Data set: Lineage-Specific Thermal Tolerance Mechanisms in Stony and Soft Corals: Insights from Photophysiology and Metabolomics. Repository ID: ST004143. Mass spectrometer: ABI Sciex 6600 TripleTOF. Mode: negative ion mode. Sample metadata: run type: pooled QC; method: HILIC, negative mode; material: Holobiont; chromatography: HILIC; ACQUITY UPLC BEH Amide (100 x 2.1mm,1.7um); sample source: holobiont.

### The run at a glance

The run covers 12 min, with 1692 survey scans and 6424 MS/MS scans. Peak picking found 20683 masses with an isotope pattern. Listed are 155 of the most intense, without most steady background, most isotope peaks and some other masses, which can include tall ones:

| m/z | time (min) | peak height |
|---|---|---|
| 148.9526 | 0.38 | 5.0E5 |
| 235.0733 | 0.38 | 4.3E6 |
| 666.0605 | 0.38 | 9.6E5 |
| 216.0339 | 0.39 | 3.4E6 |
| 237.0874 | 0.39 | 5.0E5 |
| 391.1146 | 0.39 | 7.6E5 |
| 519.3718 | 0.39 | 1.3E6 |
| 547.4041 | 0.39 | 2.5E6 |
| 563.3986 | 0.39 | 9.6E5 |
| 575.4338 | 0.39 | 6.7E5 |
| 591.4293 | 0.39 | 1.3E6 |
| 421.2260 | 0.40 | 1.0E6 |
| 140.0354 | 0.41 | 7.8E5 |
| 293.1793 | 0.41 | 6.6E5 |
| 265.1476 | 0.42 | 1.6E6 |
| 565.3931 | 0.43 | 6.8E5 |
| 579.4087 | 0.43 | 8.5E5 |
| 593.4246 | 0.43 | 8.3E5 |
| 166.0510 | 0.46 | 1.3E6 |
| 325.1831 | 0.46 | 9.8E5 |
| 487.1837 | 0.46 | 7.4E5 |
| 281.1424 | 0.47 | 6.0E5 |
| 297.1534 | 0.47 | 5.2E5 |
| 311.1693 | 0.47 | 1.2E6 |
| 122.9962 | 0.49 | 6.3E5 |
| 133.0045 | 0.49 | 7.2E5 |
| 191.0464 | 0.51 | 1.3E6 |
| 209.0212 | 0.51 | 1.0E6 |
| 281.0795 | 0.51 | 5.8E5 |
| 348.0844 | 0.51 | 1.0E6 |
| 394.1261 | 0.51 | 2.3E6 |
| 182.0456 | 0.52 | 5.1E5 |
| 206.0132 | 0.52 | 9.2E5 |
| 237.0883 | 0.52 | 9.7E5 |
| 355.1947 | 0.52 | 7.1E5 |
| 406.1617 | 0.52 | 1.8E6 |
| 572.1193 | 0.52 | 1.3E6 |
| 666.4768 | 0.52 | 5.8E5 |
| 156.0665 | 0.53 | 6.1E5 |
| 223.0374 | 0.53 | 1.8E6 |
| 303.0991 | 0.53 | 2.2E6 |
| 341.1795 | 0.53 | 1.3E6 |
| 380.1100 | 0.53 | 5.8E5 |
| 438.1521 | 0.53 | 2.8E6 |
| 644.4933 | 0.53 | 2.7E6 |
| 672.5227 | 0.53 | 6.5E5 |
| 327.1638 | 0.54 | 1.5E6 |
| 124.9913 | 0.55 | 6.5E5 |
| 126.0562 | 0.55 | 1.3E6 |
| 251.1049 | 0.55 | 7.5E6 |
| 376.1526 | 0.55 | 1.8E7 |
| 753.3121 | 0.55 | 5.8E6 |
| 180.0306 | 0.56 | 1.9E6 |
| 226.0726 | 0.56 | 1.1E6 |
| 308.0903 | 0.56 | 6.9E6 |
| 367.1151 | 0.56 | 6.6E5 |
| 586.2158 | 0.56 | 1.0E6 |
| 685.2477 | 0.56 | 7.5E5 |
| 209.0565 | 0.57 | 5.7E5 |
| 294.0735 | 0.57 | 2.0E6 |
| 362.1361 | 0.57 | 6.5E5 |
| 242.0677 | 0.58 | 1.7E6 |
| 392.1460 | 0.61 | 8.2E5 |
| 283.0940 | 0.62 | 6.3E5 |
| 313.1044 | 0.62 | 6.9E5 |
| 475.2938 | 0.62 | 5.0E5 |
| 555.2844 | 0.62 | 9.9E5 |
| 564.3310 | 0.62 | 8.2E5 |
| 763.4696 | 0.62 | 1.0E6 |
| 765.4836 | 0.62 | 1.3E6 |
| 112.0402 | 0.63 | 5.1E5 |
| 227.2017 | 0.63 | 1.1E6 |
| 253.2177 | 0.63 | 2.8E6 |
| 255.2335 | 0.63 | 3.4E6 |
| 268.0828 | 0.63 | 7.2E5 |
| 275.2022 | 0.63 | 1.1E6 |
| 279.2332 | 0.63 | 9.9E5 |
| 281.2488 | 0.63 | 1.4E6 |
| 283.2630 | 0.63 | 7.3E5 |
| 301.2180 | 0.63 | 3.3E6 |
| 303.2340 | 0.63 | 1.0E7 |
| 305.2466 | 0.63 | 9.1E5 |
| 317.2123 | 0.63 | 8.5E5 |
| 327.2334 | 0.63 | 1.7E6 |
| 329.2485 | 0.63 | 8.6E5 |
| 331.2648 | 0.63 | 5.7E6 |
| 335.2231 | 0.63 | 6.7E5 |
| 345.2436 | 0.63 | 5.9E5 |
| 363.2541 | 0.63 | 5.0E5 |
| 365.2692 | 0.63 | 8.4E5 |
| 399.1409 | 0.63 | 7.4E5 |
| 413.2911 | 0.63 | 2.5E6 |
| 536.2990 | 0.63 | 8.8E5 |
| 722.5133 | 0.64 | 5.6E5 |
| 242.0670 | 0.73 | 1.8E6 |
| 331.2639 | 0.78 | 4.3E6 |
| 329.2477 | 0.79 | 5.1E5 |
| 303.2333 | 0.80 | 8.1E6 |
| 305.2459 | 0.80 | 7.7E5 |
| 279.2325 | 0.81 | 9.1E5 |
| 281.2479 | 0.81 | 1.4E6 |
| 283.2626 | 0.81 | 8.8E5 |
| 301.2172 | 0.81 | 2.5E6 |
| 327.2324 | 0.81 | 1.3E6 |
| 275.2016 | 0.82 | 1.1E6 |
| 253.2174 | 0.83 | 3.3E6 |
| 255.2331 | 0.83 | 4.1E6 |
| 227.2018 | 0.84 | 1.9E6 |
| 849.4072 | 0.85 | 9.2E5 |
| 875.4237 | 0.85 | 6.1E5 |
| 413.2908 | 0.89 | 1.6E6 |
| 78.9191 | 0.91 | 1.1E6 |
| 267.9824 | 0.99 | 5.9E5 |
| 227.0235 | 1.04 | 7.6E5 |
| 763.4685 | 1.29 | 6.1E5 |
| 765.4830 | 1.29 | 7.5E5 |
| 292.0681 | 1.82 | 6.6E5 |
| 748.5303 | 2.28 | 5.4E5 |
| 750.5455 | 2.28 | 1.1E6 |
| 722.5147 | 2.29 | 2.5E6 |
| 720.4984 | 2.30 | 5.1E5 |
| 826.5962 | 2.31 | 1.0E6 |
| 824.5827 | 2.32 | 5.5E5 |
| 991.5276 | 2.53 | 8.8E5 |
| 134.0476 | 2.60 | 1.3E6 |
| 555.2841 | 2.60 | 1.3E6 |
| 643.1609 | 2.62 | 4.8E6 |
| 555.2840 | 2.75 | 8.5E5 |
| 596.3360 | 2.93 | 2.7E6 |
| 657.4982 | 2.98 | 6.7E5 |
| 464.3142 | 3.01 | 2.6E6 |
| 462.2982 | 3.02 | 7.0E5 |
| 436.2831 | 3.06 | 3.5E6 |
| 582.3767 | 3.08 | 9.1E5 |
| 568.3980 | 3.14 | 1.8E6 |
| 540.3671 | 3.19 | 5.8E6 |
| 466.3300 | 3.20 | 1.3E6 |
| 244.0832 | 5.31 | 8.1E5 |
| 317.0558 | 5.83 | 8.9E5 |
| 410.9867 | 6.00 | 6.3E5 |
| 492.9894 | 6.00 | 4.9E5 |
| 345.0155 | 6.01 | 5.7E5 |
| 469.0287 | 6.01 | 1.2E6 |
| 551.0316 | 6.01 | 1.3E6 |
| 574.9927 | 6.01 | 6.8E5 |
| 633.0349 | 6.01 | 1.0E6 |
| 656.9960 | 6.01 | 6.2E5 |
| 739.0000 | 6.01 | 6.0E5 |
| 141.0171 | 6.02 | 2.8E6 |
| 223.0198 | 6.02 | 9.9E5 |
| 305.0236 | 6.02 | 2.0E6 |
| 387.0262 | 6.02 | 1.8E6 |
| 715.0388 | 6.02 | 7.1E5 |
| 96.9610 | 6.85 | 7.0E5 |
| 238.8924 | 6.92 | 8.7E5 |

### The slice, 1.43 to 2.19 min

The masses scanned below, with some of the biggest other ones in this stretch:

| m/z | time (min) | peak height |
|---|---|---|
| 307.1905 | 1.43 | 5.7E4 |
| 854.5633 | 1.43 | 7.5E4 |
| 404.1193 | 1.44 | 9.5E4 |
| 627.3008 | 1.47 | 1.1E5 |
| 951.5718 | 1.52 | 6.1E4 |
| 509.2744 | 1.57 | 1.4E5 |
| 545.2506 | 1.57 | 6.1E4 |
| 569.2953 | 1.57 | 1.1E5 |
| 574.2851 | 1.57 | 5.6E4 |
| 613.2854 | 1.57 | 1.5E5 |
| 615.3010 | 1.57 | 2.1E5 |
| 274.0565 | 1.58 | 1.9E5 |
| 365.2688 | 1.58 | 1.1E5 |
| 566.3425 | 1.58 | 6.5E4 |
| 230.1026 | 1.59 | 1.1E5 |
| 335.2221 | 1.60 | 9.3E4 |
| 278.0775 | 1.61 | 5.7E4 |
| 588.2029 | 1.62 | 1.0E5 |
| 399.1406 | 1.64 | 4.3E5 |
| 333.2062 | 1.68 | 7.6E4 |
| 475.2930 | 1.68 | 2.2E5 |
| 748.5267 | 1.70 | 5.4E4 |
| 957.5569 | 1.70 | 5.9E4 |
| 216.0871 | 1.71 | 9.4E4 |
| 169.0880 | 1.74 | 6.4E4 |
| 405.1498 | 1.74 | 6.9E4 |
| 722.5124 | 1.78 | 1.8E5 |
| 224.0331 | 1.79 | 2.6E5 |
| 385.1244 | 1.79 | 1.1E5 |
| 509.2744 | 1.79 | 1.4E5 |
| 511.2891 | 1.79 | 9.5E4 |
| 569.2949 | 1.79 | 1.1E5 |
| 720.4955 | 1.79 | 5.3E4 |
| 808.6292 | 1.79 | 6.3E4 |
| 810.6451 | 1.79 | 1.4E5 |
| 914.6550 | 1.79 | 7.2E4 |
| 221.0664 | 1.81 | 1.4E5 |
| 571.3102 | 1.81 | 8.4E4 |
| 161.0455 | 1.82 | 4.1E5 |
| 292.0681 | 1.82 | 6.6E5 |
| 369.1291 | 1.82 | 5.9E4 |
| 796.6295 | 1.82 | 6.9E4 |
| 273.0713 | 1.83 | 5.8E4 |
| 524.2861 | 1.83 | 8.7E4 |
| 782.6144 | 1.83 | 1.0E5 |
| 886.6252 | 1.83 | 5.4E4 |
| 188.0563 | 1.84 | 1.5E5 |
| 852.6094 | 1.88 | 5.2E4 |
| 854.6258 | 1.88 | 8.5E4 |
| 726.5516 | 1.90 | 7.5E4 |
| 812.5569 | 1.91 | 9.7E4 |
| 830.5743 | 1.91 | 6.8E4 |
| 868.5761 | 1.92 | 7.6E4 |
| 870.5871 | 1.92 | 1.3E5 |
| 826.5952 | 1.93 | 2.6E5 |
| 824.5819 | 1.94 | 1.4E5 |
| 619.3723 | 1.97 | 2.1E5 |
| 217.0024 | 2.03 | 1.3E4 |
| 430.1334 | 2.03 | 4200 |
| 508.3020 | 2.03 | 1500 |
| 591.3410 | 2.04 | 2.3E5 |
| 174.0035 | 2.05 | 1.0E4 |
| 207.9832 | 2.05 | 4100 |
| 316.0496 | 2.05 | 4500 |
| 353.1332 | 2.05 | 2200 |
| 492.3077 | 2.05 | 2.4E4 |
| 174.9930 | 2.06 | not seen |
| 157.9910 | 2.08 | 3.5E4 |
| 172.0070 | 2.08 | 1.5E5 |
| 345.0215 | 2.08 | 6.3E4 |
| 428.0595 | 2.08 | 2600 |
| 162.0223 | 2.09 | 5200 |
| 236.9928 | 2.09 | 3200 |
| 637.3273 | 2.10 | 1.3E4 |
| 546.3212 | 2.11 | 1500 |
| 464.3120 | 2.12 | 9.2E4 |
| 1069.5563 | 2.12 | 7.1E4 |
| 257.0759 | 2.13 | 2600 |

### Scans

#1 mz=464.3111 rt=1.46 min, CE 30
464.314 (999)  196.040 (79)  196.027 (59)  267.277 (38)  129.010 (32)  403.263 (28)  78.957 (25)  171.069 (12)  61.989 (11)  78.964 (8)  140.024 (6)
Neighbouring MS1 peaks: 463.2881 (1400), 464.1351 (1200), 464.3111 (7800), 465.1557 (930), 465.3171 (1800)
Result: Composition C23H47NO6P-; not identified further. Class: Glycerophospholipids. This scan alone may not settle the call.
Assigned peaks: 464.314 = C23H47NO6P- precursor; 403.263 = C21H40O5P- (C2H7NO lost); 78.957 = O3P-

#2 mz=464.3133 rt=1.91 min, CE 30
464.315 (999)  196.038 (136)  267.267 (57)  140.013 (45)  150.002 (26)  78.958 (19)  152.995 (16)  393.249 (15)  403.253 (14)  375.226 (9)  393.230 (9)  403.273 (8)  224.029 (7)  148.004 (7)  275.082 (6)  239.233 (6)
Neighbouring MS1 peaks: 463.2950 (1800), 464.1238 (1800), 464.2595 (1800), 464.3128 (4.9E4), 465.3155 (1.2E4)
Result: Composition C23H47NO6P-; not identified further.
Assigned peaks: 464.315 = C23H47NO6P- precursor; 267.267 = C18H35O-; 196.038 = C5H11NO5P-; 152.995 = C3H6O5P-; 78.958 = O3P-

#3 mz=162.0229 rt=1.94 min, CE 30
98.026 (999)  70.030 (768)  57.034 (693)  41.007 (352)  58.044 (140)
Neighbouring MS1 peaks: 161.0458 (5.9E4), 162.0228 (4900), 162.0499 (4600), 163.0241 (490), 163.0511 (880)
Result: C5H8NO3S-; most likely C5H9NO3S as [M-H]-. No structure assigned.
Assigned peaks: 98.026 = C4H4NO2- (CH4OS lost); 70.030 = C3H4NO- (C2H4O2S lost); 57.034 = C3H5O-
Ranked candidates for C5H9NO3S [M-H]-: 2-formamido-3-methylsulfanylpropanoic acid, CSCC(NC=O)C(=O)O (in silico), p=0.10; 3-formamido-3-methylsulfanylpropanoic acid, CSC(CC(=O)O)NC=O, p=0.07; 2-formamido-4-sulfanylbutanoic acid, O=CNC(CCS)C(=O)O (in silico), p=0.03; N-acetyl-l-cysteine, CC(=O)NC(CS)C(=O)O, p=0.03; not listed, p=0.77

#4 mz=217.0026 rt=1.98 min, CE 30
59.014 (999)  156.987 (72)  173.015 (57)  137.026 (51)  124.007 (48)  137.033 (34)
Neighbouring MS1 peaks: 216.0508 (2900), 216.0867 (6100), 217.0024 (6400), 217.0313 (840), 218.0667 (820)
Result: Best ion formula, uncertain: C4H9O8S-. This ion alone may not settle the call.
Assigned peaks: 59.014 = C2H3O2-

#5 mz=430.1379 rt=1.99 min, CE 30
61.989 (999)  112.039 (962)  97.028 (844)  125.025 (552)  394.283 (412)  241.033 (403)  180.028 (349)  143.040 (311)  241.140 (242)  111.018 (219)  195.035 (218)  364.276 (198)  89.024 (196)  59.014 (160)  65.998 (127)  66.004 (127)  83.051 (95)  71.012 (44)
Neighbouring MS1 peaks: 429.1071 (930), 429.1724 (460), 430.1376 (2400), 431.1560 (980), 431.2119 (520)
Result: Low-mass fragments fit 111.018 C4H3N2O2-, 89.024 C3H5O3-, 83.051 C5H7O-, 59.014 C2H3O2-. Commonly read as 89.024 (lactate), though other structures fit.

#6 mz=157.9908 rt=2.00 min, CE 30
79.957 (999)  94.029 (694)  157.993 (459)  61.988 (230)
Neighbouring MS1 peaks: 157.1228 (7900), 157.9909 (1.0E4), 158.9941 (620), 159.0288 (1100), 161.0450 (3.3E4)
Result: Composition C5H4NO3S-; not identified further.
Assigned peaks: 157.993 = C5H4NO3S- precursor; 94.029 = C5H4NO- (O2S lost)

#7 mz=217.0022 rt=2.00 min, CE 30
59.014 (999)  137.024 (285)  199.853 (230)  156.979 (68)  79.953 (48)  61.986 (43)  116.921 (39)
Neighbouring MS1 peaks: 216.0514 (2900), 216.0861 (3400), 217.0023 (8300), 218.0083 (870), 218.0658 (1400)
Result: Low-mass fragments fit 59.014 C2H3O2-. Formula candidates: C7H6ClN2O4- 0.39.

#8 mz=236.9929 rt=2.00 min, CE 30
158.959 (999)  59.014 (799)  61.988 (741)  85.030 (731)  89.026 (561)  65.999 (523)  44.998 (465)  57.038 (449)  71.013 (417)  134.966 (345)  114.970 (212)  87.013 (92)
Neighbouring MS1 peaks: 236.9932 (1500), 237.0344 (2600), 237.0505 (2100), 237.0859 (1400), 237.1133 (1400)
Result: Reads as inorganic or metal-containing ion. This scan alone may not settle the call. The spectrum may be mixed.

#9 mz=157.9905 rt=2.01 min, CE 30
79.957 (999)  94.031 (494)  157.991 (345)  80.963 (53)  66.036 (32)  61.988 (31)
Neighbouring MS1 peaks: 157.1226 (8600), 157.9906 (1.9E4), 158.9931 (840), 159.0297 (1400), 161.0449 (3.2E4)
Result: C5H4NO3S-; most likely C5H5NO3S as [M-H]-. No structure assigned. Class: Pyridines and derivatives.
Assigned peaks: 157.991 = C5H4NO3S- precursor; 94.031 = C5H4NO- (O2S lost)
Ranked candidates for C5H5NO3S [M-H]-: pyridine-3-sulfonic acid, O=S(=O)(O)c1cccnc1, p=0.21; pyridine-2-sulfonic acid, O=S(=O)(O)c1ccccn1, p=0.06; pyridine-4-sulfonic acid, O=S(=O)(O)c1ccncc1, p=0.05; not listed, p=0.68

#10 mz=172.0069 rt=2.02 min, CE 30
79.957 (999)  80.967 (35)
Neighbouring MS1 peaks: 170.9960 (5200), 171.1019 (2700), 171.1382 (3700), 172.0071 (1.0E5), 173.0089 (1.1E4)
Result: C6H6NO3S-; most likely C6H7NO3S as [M-H]-. No structure assigned.
Ranked candidates for C6H7NO3S [M-H]-: Metanilic acid, Nc1cccc(S(=O)(=O)O)c1, p=0.31; Sulfanilic acid, Nc1ccc(S(=O)(=O)O)cc1, p=0.17; Aniline-2-sulfonic acid, Nc1ccccc1S(=O)(=O)O, p=0.11; 7-azabicyclo[2.2.1]hepta-2,5-diene-2-sulfonic acid, O=S(=O)(O)C1=CC2C=CC1N2, p=0.03; not listed, p=0.38

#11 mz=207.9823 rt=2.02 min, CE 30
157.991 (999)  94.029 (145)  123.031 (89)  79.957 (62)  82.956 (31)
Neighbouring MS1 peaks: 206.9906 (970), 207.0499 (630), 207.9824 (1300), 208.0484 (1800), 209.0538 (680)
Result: Elutes with scan 10, and the two masses fit one molecule, C6H7NO3S, as [M-H]- there and [M+Cl]- here. Going by this scan only: Unknown. The spectrum may be mixed.

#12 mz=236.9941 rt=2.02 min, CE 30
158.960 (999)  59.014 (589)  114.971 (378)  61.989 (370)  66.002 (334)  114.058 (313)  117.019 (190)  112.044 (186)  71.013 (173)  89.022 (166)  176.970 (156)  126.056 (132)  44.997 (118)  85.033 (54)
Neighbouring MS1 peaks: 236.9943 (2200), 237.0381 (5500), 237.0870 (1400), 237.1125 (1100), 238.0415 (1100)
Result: Reads as inorganic or metal-containing ion. This scan alone may not settle the call. The spectrum may be mixed.

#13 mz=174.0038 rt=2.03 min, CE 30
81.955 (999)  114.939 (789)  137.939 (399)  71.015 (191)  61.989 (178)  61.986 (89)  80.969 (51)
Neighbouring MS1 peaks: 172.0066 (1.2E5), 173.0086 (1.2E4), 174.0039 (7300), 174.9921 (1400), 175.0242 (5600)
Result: Reads as inorganic or metal-containing ion.

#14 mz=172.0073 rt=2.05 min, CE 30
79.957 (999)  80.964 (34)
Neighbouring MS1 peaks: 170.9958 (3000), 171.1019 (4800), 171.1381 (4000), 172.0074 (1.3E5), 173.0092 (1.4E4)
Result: C6H6NO3S-; most likely C6H7NO3S as [M-H]-. No structure assigned.
Ranked candidates for C6H7NO3S [M-H]-: Metanilic acid, Nc1cccc(S(=O)(=O)O)c1, p=0.31; Sulfanilic acid, Nc1ccc(S(=O)(=O)O)cc1, p=0.17; Aniline-2-sulfonic acid, Nc1ccccc1S(=O)(=O)O, p=0.11; 7-azabicyclo[2.2.1]hepta-2,5-diene-2-sulfonic acid, O=S(=O)(O)C1=CC2C=CC1N2, p=0.03; not listed, p=0.38

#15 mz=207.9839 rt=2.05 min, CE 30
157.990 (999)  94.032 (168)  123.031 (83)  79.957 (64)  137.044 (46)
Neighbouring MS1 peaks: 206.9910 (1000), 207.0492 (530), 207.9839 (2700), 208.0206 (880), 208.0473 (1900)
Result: Comes out with scan 10, and together they fit one molecule, C6H7NO3S, as [M-H]- there and [M+Cl]- here. That would make the ion C6H7ClNO3S-.
Assigned peaks: 157.990 = C5H4NO3S- (CH3Cl lost)

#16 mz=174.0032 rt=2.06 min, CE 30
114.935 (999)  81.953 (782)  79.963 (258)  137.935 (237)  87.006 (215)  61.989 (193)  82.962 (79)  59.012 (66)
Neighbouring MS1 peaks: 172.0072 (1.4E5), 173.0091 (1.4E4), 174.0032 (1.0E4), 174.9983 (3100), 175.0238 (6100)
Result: Reads as inorganic or metal-containing ion.

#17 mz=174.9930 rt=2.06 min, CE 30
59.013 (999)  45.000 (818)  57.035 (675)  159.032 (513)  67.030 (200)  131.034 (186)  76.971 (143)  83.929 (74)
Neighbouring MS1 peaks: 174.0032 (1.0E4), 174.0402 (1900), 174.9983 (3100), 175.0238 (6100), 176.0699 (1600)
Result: Low-mass fragments fit 67.030 C3H3N2-, 59.013 C2H3O2-.

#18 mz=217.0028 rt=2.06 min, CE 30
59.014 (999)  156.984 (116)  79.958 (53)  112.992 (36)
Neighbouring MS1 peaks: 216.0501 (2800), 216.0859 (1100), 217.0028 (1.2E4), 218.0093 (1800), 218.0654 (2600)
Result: Low-mass fragments fit 59.014 C2H3O2-. Formula candidates: C4H11O6P2- 0.35; C5H5N4O4S- 0.22.

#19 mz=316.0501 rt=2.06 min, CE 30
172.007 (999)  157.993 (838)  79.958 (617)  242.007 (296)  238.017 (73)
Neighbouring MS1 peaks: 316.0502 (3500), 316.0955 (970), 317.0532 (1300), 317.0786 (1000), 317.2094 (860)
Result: No confident match or formula.

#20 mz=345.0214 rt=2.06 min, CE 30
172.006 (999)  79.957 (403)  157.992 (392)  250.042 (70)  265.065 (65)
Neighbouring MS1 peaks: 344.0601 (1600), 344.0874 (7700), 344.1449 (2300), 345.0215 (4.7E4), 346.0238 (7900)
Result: Elutes with scan 10, and the two masses fit one molecule, C6H7NO3S, as [M-H]- there and [2M-H]- here. Without that clue: Possibly a dimer of the ion at 172.006. Formula candidates: C12H13N2O6S2- 0.51. Top candidate: [M-H]- of C12H14N2O6S2. Under C12H13N2O6S2-: assigned ions: 265.065 C12H13N2O3S-, 172.006 C6H6NO3S-, 157.992 C5H4NO3S-.

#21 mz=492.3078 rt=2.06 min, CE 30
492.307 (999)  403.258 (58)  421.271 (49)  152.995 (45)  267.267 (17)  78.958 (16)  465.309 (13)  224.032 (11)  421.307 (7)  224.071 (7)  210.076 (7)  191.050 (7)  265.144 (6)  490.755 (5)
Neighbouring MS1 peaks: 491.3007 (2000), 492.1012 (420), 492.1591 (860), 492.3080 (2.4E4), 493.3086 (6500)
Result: C24H47NO7P-; most likely C24H48NO7P as [M-H]-. No structure assigned. This scan alone may not settle the call.
Assigned peaks: 492.307 = C24H47NO7P- precursor; 421.307 = C22H46O5P- (C2HNO2 lost); 421.271 = C21H42O6P- (C3H5NO lost); 403.258 = C21H40O5P- (C3H7NO2 lost); 267.267 = C18H35O-; 265.144 = C15H21O4-; 224.032 = C6H11NO6P-; 210.076 = C10H12NO4-; 152.995 = C3H6O5P-; 78.958 = O3P-
Ranked candidates for C24H48NO7P [M-H]-: CCCCCCCCCCCCCCCCC=COCC(O)COP(=O)(O)OCCNC=O (in silico), p=0.13; not listed, p=0.87

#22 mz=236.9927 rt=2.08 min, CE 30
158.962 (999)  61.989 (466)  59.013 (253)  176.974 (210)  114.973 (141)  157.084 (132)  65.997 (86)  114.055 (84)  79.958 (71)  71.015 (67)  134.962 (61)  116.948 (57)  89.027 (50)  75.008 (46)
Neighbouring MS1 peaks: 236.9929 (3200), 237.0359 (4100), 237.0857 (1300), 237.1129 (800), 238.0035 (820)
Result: Reads as inorganic or metal-containing ion. The spectrum may be mixed.

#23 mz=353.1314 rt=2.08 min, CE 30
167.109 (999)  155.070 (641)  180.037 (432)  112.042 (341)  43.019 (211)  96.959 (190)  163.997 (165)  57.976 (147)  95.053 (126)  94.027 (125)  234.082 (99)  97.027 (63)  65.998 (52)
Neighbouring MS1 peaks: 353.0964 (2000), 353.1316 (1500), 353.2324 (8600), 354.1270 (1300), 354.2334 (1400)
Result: Low-mass fragments fit 112.042 C5H6NO2-, 43.019 C2H3O-. The spectrum may be mixed.

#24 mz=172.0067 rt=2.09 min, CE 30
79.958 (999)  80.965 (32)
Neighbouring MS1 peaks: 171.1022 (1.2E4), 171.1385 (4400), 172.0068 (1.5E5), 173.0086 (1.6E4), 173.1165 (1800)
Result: Composition C6H6NO3S-; not identified further.

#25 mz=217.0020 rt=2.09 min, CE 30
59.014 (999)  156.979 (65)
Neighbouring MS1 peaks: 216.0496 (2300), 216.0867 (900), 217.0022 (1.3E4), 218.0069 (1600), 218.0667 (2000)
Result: Low-mass fragments fit 59.014 C2H3O2-. Formula candidates: C4H11O6P2- 0.17; C6H6N2O5P- 0.10.

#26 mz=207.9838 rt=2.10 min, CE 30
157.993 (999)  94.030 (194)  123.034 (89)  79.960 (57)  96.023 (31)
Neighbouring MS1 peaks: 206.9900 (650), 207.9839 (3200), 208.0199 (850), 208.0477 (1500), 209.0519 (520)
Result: Comes out with scan 10, and together they fit one molecule, C6H7NO3S, as [M-H]- there and [M+Cl]- here. So this ion is probably C6H7ClNO3S-.
Assigned peaks: 157.993 = C5H4NO3S- (CH3Cl lost); 94.030 = C5H4NO-

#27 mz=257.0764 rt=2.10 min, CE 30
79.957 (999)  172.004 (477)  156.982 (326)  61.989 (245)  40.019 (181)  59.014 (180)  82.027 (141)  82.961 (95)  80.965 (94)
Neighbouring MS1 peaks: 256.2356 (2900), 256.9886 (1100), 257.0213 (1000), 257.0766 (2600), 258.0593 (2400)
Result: Low-mass fragments fit 59.014 C2H3O2-, 40.019 C2H2N-. The spectrum may be mixed.

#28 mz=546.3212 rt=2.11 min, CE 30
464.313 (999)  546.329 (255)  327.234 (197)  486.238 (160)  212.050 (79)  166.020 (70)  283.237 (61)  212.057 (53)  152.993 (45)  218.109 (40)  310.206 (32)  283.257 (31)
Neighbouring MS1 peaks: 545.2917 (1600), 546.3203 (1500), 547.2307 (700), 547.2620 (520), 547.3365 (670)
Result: Best ion formula, uncertain: C27H49NO8P-. This ion alone may not settle the call.
Assigned peaks: 464.313 = C23H47NO6P- (C4H2O2 lost); 212.057 = C9H10NO5-

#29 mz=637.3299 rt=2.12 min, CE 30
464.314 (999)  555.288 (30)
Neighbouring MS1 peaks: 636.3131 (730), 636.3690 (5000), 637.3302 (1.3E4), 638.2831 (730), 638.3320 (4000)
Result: Formula candidates: C29H54N2O9PS- 0.14.

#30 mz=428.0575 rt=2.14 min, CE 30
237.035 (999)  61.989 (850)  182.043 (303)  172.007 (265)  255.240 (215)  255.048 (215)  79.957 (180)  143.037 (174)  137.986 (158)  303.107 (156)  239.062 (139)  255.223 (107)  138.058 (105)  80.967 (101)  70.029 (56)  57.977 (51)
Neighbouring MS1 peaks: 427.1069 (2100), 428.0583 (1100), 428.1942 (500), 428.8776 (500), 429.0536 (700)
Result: Low-mass fragments fit 70.029 C3H4NO-. Formula candidates: C18H19ClNO7S- 0.41; C16H18N3O7S2- 0.08. The spectrum may be mixed.

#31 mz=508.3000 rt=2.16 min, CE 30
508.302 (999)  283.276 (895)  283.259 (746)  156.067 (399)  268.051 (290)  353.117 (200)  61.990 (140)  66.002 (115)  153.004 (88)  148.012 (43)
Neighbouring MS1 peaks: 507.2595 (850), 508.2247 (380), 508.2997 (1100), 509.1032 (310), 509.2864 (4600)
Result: Best ion formula, uncertain: C24H47NO8P-. This scan alone may not settle the call.

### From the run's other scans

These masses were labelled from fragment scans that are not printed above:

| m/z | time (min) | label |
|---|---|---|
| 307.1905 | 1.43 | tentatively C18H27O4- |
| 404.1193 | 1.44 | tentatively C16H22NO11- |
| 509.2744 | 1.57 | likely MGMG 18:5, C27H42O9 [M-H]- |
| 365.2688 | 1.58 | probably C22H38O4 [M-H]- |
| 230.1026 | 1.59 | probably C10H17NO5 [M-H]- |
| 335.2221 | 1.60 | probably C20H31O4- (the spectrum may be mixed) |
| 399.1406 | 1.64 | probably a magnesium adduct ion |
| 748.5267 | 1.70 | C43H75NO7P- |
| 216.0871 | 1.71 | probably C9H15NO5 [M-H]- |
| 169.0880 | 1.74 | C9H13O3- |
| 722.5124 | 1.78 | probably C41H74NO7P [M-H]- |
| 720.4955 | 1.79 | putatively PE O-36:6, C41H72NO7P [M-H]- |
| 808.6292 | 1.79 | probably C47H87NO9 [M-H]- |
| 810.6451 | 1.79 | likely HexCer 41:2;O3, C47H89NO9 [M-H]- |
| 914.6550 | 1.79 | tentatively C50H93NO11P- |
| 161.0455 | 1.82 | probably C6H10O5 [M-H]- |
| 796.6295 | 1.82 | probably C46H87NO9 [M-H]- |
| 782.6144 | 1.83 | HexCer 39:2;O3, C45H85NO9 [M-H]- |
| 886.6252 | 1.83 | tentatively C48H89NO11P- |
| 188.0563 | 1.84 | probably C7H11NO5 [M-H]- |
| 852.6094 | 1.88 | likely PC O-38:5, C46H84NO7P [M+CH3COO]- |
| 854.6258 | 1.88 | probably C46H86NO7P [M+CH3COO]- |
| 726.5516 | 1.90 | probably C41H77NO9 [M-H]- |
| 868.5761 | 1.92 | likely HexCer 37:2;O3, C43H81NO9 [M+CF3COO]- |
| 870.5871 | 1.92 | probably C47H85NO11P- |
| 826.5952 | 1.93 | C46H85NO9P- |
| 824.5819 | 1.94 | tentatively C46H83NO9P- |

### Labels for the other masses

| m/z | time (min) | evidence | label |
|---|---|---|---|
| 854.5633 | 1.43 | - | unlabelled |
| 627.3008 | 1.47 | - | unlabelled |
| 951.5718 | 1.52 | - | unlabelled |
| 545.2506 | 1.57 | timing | probably [M+Cl]- of the molecule that gives 509.2744 (likely MGMG 18:5) |
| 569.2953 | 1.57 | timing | probably [M+CH3COO]- of the molecule that gives 509.2744 (likely MGMG 18:5) |
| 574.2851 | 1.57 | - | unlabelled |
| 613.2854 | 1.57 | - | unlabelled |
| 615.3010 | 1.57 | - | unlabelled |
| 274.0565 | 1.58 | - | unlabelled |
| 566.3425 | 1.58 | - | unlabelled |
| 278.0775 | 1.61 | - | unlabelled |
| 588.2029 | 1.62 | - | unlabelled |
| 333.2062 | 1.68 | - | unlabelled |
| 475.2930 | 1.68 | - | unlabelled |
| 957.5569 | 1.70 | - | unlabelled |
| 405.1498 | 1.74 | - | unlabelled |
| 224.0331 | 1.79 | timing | probably [M+Cl]- of the molecule that gives 188.0563 (C7H11NO5) |
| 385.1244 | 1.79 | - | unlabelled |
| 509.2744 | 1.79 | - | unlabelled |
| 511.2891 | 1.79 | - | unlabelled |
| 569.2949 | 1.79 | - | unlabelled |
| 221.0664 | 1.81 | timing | probably [M+CH3COO]- of the molecule that gives 161.0455 (C6H10O5) |
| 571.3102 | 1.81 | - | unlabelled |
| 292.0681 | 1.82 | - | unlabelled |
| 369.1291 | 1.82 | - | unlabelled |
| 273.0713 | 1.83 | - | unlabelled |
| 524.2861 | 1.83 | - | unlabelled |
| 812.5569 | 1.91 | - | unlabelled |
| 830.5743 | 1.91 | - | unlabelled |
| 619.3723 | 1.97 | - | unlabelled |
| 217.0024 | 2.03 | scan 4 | tentatively C4H9O8S- |
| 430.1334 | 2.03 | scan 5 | unlabelled |
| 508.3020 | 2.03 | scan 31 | tentatively C24H47NO8P- |
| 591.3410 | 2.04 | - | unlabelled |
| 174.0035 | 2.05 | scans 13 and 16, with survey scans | probably an isotope peak of 172.0070 |
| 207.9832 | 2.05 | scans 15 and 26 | probably C6H7NO3S [M+Cl]- |
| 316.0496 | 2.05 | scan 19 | unlabelled |
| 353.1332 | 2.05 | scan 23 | unlabelled |
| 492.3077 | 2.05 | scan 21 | probably C24H48NO7P [M-H]- |
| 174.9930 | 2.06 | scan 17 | unlabelled |
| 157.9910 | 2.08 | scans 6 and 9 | probably C5H5NO3S [M-H]- |
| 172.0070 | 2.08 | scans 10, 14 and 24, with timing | probably [M-H]- of the molecule that gives 207.9832 (C6H7NO3S) |
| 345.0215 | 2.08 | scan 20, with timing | probably [2M-H]- of the molecule that gives 207.9832 (C6H7NO3S) |
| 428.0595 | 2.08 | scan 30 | unlabelled |
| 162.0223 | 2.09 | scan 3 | probably C5H9NO3S [M-H]- |
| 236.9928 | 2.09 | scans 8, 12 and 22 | probably an inorganic or metal-containing ion |
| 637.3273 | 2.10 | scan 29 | unlabelled |
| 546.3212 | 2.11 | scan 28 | tentatively C27H49NO8P- |
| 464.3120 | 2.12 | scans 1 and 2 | probably C23H47NO6P- |
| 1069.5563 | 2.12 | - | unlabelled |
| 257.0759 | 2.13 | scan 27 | unlabelled |

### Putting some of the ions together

- At 1.57 min, 3 masses probably come from one molecule, likely MGMG 18:5 (C27H42O9): 509.2744 [M-H]-, 569.2953 [M+CH3COO]- and 545.2506 [M+Cl]-.
- At 1.82 min, 2 masses probably come from one molecule, C6H10O5: 161.0455 [M-H]- and 221.0664 [M+CH3COO]-.
- At 1.84 min, 2 masses probably come from one molecule, C7H11NO5: 188.0563 [M-H]- and 224.0331 [M+Cl]-.
- At 2.05 min, 3 masses probably come from one molecule, C6H7NO3S: 207.9832 [M+Cl]-, 172.0070 [M-H]- and 345.0215 [2M-H]-.